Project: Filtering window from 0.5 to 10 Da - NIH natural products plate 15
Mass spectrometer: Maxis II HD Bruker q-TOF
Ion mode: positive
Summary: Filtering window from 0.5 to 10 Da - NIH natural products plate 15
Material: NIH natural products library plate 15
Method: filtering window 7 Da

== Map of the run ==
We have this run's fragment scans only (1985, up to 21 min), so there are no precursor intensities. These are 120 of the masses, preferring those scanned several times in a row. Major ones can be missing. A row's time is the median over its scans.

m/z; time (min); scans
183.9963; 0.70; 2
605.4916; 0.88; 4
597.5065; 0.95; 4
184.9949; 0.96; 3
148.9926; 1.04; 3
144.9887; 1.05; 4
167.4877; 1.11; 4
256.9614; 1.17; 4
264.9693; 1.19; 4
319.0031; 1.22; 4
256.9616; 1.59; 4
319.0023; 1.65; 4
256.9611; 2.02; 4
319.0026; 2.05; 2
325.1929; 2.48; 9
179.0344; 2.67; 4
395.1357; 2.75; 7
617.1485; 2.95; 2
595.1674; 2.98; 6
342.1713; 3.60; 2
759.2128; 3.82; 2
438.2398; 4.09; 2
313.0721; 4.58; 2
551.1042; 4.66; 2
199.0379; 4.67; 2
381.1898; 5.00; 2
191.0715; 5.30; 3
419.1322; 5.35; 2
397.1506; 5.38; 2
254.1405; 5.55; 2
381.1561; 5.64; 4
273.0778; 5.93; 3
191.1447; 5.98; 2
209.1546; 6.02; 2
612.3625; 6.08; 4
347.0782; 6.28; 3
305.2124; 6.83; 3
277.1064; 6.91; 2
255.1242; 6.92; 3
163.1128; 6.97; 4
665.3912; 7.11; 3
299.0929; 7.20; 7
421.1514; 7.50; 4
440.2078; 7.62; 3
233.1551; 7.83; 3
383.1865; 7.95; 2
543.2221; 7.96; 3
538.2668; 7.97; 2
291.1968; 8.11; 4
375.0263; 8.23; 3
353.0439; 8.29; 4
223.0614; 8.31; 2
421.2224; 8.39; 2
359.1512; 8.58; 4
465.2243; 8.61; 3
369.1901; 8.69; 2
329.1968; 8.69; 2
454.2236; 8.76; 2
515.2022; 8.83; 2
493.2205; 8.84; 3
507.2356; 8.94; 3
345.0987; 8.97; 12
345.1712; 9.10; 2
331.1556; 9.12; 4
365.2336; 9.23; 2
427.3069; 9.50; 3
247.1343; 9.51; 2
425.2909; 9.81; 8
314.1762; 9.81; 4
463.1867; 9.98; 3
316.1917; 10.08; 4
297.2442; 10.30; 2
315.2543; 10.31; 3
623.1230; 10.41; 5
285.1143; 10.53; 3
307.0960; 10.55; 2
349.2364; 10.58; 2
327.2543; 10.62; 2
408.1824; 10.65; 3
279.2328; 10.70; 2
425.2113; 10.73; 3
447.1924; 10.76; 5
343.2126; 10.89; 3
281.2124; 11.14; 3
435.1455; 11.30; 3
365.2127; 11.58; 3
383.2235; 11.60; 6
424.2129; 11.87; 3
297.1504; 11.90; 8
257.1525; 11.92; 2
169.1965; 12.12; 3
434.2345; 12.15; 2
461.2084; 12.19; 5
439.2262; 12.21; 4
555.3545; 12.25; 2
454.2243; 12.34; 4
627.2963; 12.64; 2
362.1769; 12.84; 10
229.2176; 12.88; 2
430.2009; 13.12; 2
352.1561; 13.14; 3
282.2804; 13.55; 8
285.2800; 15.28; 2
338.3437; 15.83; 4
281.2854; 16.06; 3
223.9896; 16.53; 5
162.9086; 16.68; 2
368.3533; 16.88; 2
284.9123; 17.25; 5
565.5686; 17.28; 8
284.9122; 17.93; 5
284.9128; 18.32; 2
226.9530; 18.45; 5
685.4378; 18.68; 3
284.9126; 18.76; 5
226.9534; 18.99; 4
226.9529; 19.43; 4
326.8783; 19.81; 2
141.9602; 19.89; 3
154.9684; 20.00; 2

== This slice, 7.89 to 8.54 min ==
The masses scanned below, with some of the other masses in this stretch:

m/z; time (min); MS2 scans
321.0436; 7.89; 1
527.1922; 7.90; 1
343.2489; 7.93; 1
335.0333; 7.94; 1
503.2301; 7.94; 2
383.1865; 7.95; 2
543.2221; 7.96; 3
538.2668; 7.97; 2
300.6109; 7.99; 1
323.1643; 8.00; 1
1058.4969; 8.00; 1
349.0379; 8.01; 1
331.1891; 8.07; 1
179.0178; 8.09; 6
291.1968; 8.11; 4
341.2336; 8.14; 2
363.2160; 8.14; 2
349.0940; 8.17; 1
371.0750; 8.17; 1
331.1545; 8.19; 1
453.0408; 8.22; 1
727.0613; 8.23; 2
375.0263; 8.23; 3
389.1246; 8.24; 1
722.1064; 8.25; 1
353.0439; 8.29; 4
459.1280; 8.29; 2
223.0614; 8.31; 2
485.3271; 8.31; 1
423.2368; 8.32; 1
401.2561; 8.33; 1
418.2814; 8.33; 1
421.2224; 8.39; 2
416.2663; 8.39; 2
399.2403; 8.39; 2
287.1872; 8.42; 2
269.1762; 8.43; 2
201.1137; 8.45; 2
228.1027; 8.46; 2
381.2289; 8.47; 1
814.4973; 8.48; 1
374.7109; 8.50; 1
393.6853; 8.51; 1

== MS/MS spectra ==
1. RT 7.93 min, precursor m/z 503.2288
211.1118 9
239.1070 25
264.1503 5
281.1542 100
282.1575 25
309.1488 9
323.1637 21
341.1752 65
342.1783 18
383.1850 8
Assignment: Peaks explained: 341.1752 C21H25O4+, 281.1542 C19H21O2+. C27H36O10, [M+H-H2O]+, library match (level 2). SMILES COC(=O)C1(C)C(OC(C)=O)CC(OC(C)=O)C2(C)c3c(O)cc(C(C)C)cc3C(O)C(OC(C)=O)C12

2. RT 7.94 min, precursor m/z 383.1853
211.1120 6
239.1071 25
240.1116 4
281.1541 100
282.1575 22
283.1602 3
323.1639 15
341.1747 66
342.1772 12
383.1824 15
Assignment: The ion is C23H27O5+. Likely class: Prenol lipids.
Possible structures for C23H30O7 [M+H-2H2O]+ (probability):
- COC(=O)C1(C)CCC(=O)C2(C)c3c(O)cc(C(C)C)cc3C(O)C(OC(C)=O)C12, p=27%
- none of these, p=73%

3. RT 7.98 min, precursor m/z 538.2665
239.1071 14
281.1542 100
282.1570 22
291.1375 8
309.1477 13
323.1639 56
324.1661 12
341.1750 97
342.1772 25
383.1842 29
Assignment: Elutes with scan 1, and together they fit one molecule, C27H36O10, as [M+H-H2O]+ there and [M+NH4]+ here. That would make the ion C27H40NO10+.

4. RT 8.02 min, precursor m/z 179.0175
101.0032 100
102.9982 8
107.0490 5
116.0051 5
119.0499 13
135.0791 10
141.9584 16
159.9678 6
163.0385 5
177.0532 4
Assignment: The ion is C4H12NaO2S2+. A better scan would help confirm this.

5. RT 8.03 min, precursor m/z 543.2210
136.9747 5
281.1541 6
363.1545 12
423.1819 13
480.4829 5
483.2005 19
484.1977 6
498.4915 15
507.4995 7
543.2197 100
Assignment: Elutes with scan 1, and together they fit one molecule, C27H36O10, as [M+H-H2O]+ there and [M+Na]+ here. That would make the ion C27H36NaO10+.

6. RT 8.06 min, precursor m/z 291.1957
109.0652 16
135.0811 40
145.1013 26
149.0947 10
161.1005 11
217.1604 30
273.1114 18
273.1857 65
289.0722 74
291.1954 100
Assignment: Best ion formula, uncertain: C18H27O3+.

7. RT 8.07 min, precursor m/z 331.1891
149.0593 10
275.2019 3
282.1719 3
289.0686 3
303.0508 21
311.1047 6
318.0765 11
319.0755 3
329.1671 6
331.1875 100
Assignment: Best ion formula, uncertain: C18H28NaO4+.

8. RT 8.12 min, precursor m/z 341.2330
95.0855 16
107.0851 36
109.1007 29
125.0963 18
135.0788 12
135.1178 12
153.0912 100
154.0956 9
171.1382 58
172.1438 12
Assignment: The ion is C19H33O5+.

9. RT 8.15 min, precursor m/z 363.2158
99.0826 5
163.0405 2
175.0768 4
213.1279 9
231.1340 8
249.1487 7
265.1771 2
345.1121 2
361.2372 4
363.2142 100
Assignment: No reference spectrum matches. No confident formula.

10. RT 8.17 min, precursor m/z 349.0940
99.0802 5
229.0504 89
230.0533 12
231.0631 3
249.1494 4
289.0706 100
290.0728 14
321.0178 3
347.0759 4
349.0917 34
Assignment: Ion C17H17O8+, likely [M+H]+ of C17H16O8; structure open.

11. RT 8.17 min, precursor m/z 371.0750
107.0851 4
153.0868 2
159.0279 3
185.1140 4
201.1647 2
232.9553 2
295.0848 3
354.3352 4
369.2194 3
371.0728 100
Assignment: Elutes with scan 10, and together they fit one molecule, C17H16O8, as [M+H]+ there and [M+Na]+ here. So this ion is probably C17H16NaO8+.

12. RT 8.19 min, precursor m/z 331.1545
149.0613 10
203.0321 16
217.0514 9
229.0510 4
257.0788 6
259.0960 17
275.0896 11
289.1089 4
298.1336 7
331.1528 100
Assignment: The ion is C19H23O5+.

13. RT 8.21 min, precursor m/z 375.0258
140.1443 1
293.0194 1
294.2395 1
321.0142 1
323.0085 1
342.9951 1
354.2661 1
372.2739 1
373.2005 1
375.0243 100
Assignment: The ion is C16H13ClNaO7+. This ion alone may not settle the call.

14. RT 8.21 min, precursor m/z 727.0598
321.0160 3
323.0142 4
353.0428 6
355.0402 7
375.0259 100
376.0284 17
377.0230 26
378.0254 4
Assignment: Ion C32H26Cl2NaO14+, likely [2M+Na]+ of C16H13ClO7; structure open. This ion alone may not settle the call.

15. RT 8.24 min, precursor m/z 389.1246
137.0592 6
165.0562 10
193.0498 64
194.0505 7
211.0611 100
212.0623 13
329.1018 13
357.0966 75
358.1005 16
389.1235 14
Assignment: Assigned product ions: 357.0966 C19H17O7+, 329.1018 C18H17O6+, 211.0611 C10H11O5+, 193.0498 C10H9O4+, 137.0592 C8H9O2+. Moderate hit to 3-O-methylfunicone, CC=Cc1occ(C(=O)c2c(OC)cc(OC)cc2C(=O)OC)c(=O)c1OC; C20H20O8 as [M+H]+. The formula is firmer than the structure.

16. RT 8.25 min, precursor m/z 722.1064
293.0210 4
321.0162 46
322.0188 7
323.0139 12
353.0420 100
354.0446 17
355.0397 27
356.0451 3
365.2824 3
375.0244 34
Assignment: Elutes with scan 14, and the two masses fit one molecule, C16H13ClO7, as [2M+Na]+ there and [2M+NH4]+ here. So this ion is probably C32H30Cl2NO14+.

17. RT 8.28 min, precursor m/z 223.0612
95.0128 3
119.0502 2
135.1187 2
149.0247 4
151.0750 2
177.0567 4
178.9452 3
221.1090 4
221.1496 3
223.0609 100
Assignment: The ion is C11H11O5+.

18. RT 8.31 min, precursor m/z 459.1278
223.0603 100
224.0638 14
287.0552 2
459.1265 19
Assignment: Best ion formula, uncertain: C21H24NaO10+.

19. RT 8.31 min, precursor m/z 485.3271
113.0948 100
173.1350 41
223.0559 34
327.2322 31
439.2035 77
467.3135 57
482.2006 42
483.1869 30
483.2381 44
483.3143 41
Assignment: The ion is C30H45O5+. Some main peaks are unassigned, so the spectrum may be mixed.

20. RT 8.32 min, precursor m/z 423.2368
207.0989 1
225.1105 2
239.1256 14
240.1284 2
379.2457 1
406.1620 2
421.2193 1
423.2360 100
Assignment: Neutral losses: CO2 (carbon dioxide) to 379.2457. Level 2: Bonactin | C21H36O7 | [M+Na]+ | CCC(O)CC1CCC(C(C)C(=O)OC(C)CC2CCC(C(C)C(=O)O)O2)O1

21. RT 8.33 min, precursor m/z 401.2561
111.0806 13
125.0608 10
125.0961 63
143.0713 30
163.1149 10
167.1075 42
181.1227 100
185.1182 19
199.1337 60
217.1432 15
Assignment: Elutes with scan 20, and together they fit one molecule, C21H36O7, as [M+Na]+ there and [M+H]+ here. That would make the ion C21H37O7+.
Possible structures for C21H36O7 [M+H]+ (probability):
- Bonactin, CCC(O)CC1CCC(C(C)C(=O)OC(C)CC2CCC(C(C)C(=O)O)O2)O1, p=46%
- Feigrisolide C, CCC(O)CC1CCC(O)C(C)C(=O)OC(C)CC2CCC(O2)C(C)C(=O)O1, p=16%
- homononactyl nonactate, CCC(CC1CCC(C(C)C(=O)O)O1)OC(=O)C(C)C1CCC(CC(C)O)O1, p=11%
- none of these, p=27%

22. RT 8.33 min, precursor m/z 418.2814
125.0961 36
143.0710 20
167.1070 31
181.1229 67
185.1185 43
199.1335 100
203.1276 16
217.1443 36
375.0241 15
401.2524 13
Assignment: Appears at about the same time as scan 20, and together they fit one molecule, C21H36O7, as [M+Na]+ there and [M+NH4]+ here. The ion is then C21H40NO7+.
Possible structures for C21H36O7 [M+NH4]+ (probability):
- Bonactin, CCC(O)CC1CCC(C(C)C(=O)OC(C)CC2CCC(C(C)C(=O)O)O2)O1, p=24%
- homononactyl nonactate, CCC(CC1CCC(C(C)C(=O)O)O1)OC(=O)C(C)C1CCC(CC(C)O)O1, p=8%
- Feigrisolide C, CCC(O)CC1CCC(O)C(C)C(=O)OC(C)CC2CCC(O2)C(C)C(=O)O1, p=7%
- none of these, p=61%

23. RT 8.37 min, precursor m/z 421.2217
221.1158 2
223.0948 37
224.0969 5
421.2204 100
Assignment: Peaks explained: 223.0948 C10H16NaO4+, 221.1158 C11H18NaO3+. Tentatively CCC(CC1CCC(C(C)C(=O)O)O1)OC(=O)C(C)C1CCC(CC(C)=O)O1 (C21H34O7, [M+Na]+).
Possible structures for C21H34O7 [M+Na]+ (probability):
- CCC(CC1CCC(C(C)C(=O)O)O1)OC(=O)C(C)C1CCC(CC(C)=O)O1, p=52%
- none of these, p=48%

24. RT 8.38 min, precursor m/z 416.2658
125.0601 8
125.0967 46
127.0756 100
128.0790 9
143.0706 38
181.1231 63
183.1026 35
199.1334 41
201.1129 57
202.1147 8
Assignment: Elutes with scan 23, and the two masses fit one molecule, C21H34O7, as [M+Na]+ there and [M+NH4]+ here. Going by this scan only: [M+NH4]+ of 2-[5-[2-[2-[5-(2-oxopropyl)oxolan-2-yl]propanoyloxy]butyl]oxolan-2-yl]propanoic acid (C21H34O7); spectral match. CCC(CC1CCC(C(C)C(=O)O)O1)OC(=O)C(C)C1CCC(CC(C)=O)O1. Belongs to Organic acids and derivatives / Carboxylic acids and derivatives.

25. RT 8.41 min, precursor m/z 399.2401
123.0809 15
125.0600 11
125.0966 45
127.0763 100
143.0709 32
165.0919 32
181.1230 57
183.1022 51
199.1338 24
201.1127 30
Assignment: Appears at about the same time as scan 24, and together they fit one molecule, C21H34O7, as [M+NH4]+ there and [M+H]+ here. Neutral formula C21H34O7 ([M+H]+); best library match 2-[5-[2-[2-[5-(2-oxopropyl)oxolan-2-yl]propanoyloxy]butyl]oxolan-2-yl]propanoic acid, SMILES CCC(CC1CCC(C(C)C(=O)O)O1)OC(=O)C(C)C1CCC(CC(C)=O)O1.

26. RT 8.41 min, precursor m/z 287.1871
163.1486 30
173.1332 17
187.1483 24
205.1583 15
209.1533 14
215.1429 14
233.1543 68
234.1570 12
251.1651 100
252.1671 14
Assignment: Ion C15H27O5+, likely [M+H]+ of C15H26O5; structure open.

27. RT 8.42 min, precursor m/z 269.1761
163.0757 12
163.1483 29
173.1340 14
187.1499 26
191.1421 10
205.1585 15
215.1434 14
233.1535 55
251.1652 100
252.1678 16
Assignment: Comes out with scan 26, and together they fit one molecule, C15H26O5, as [M+H]+ there and [M+H-H2O]+ here. The ion is then C15H25O4+.

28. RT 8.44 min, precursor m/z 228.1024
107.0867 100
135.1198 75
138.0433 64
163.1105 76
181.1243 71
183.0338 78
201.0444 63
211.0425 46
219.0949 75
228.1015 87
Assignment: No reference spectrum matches. No confident formula. Fragments with one fitting formula: 107.0867 C8H11+.

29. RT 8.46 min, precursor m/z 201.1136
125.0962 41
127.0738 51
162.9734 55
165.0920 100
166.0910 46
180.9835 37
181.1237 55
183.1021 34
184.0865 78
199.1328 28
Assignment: Best ion formula, uncertain: C10H17O4+. Some main peaks are unassigned, so the spectrum may be mixed.

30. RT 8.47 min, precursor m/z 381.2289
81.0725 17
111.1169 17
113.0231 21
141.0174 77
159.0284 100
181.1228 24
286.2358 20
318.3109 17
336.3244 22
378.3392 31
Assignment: Fragment formulas: 181.1228 C11H17O2+, 159.0284 C6H7O5+, 113.0231 C5H5O3+, 111.1169 C8H15+. Best ion formula, uncertain: C21H33O6+.

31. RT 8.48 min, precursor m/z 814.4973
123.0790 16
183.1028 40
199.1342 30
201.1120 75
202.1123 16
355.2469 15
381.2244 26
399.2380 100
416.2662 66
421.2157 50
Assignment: Assigned product ions: 421.2157 C30H29O2+, 416.2662 C21H38NO7+, 399.2380 C21H35O7+, 201.1120 C10H17O4+. The ion is C42H72NO14+.

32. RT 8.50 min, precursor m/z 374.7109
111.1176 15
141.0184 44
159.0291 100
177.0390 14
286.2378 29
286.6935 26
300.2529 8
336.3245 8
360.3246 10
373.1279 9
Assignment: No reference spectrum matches. No confident formula. Fragments with one fitting formula: 111.1176 C8H15+.

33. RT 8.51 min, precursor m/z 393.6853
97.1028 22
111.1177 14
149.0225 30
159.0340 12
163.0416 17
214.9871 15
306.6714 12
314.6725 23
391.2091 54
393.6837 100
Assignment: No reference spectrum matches. No confident formula. Fragments with one fitting formula: 111.1177 C8H15+.

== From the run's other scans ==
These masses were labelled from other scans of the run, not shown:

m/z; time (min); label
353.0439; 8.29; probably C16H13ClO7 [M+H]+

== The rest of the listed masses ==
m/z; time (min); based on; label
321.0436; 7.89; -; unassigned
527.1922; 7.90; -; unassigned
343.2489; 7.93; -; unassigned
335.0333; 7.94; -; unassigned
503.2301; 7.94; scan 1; putatively COC(=O)C1(C)C(OC(C)=O)CC(OC(C)=O)C2(C)c3c(O)cc(C(C)C)cc3C(O)C(OC(C)=O)C12, C27H36O10 [M+H-H2O]+
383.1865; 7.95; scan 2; C23H27O5+
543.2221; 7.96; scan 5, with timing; probably [M+Na]+ of the molecule that gives 503.2301 (C27H36O10)
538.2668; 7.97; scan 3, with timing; probably [M+NH4]+ of the molecule that gives 503.2301 (C27H36O10)
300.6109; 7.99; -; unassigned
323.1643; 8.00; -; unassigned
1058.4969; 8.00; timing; probably [2M+NH4]+ of the molecule that gives 503.2301 (C27H36O10)
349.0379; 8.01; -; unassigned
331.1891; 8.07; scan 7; tentatively C18H28NaO4+
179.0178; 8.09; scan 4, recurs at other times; probably C4H12NaO2S2+ (perhaps background, or a peak's tail)
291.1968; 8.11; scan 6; tentatively C18H27O3+
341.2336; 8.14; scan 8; C19H33O5+
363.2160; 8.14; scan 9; unassigned
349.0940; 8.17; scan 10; probably C17H16O8 [M+H]+
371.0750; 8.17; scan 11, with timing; probably [M+Na]+ of the molecule that gives 349.0940 (C17H16O8)
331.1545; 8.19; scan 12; probably C19H23O5+
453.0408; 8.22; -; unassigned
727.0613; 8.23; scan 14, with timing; probably [2M+Na]+ of the molecule that gives 353.0439 (C16H13ClO7)
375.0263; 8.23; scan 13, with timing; probably [M+Na]+ of the molecule that gives 353.0439 (C16H13ClO7)
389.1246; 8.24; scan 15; tentatively 3-O-methylfunicone or an isomer, C20H20O8 [M+H]+
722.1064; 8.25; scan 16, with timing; probably [2M+NH4]+ of the molecule that gives 353.0439 (C16H13ClO7)
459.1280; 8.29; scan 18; tentatively C21H24NaO10+
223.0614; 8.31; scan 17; probably C11H11O5+
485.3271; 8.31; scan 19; probably C30H45O5+ (the spectrum may be mixed)
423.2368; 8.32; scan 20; putatively Bonactin, C21H36O7 [M+Na]+
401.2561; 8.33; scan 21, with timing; probably [M+H]+ of the molecule that gives 423.2368 (putatively Bonactin)
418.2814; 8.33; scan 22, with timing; probably [M+NH4]+ of the molecule that gives 423.2368 (putatively Bonactin)
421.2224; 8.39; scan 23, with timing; tentatively CCC(CC1CCC(C(C)C(=O)O)O1)OC(=O)C(C)C1CCC(CC(C)=O)O1, C21H34O7 [M+Na]+, though it may just be [M+Na]+ of the molecule that gives 399.2403 (C21H34O7)
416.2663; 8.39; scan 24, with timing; probably [M+NH4]+ of the molecule that gives 399.2403 (C21H34O7)
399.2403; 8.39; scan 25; putatively 2-[5-[2-[2-[5-(2-oxopropyl)oxolan-2-yl]propanoyloxy]butyl]oxolan-2-yl]propanoic acid, C21H34O7 [M+H]+
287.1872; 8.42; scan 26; probably C15H26O5 [M+H]+
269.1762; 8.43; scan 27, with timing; probably [M+H-H2O]+ of the molecule that gives 287.1872 (C15H26O5)
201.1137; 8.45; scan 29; tentatively C10H17O4+ (the spectrum may be mixed)
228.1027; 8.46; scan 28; unassigned
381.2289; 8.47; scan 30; tentatively C21H33O6+
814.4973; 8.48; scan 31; C42H72NO14+
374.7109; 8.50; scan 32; unassigned
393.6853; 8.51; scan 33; unassigned

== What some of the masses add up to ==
- At 7.94 min, 4 masses probably come from one molecule, putatively COC(=O)C1(C)C(OC(C)=O)CC(OC(C)=O)C2(C)c3c(O)cc(C(C)C)cc3C(O)C(OC(C)=O)C12 (C27H36O10): 503.2301 [M+H-H2O]+, 543.2221 [M+Na]+, 538.2668 [M+NH4]+ and 1058.4969 [2M+NH4]+.
- At 8.17 min, 2 masses probably come from one molecule, C17H16O8: 349.0940 [M+H]+ and 371.0750 [M+Na]+.
- At 8.29 min, 4 masses probably come from one molecule, C16H13ClO7: 353.0439 [M+H]+, 375.0263 [M+Na]+, 727.0613 [2M+Na]+ and 722.1064 [2M+NH4]+.
- At 8.32 min, 3 masses probably come from one molecule, putatively Bonactin (C21H36O7): 423.2368 [M+Na]+, 401.2561 [M+H]+ and 418.2814 [M+NH4]+.
- At 8.39 min, 2 masses probably come from one molecule, putatively 2-[5-[2-[2-[5-(2-oxopropyl)oxolan-2-yl]propanoyloxy]butyl]oxolan-2-yl]propanoic acid (C21H34O7): 399.2403 [M+H]+ and 416.2663 [M+NH4]+.
- At 8.42 min, 2 masses probably come from one molecule, C15H26O5: 287.1872 [M+H]+ and 269.1762 [M+H-H2O]+.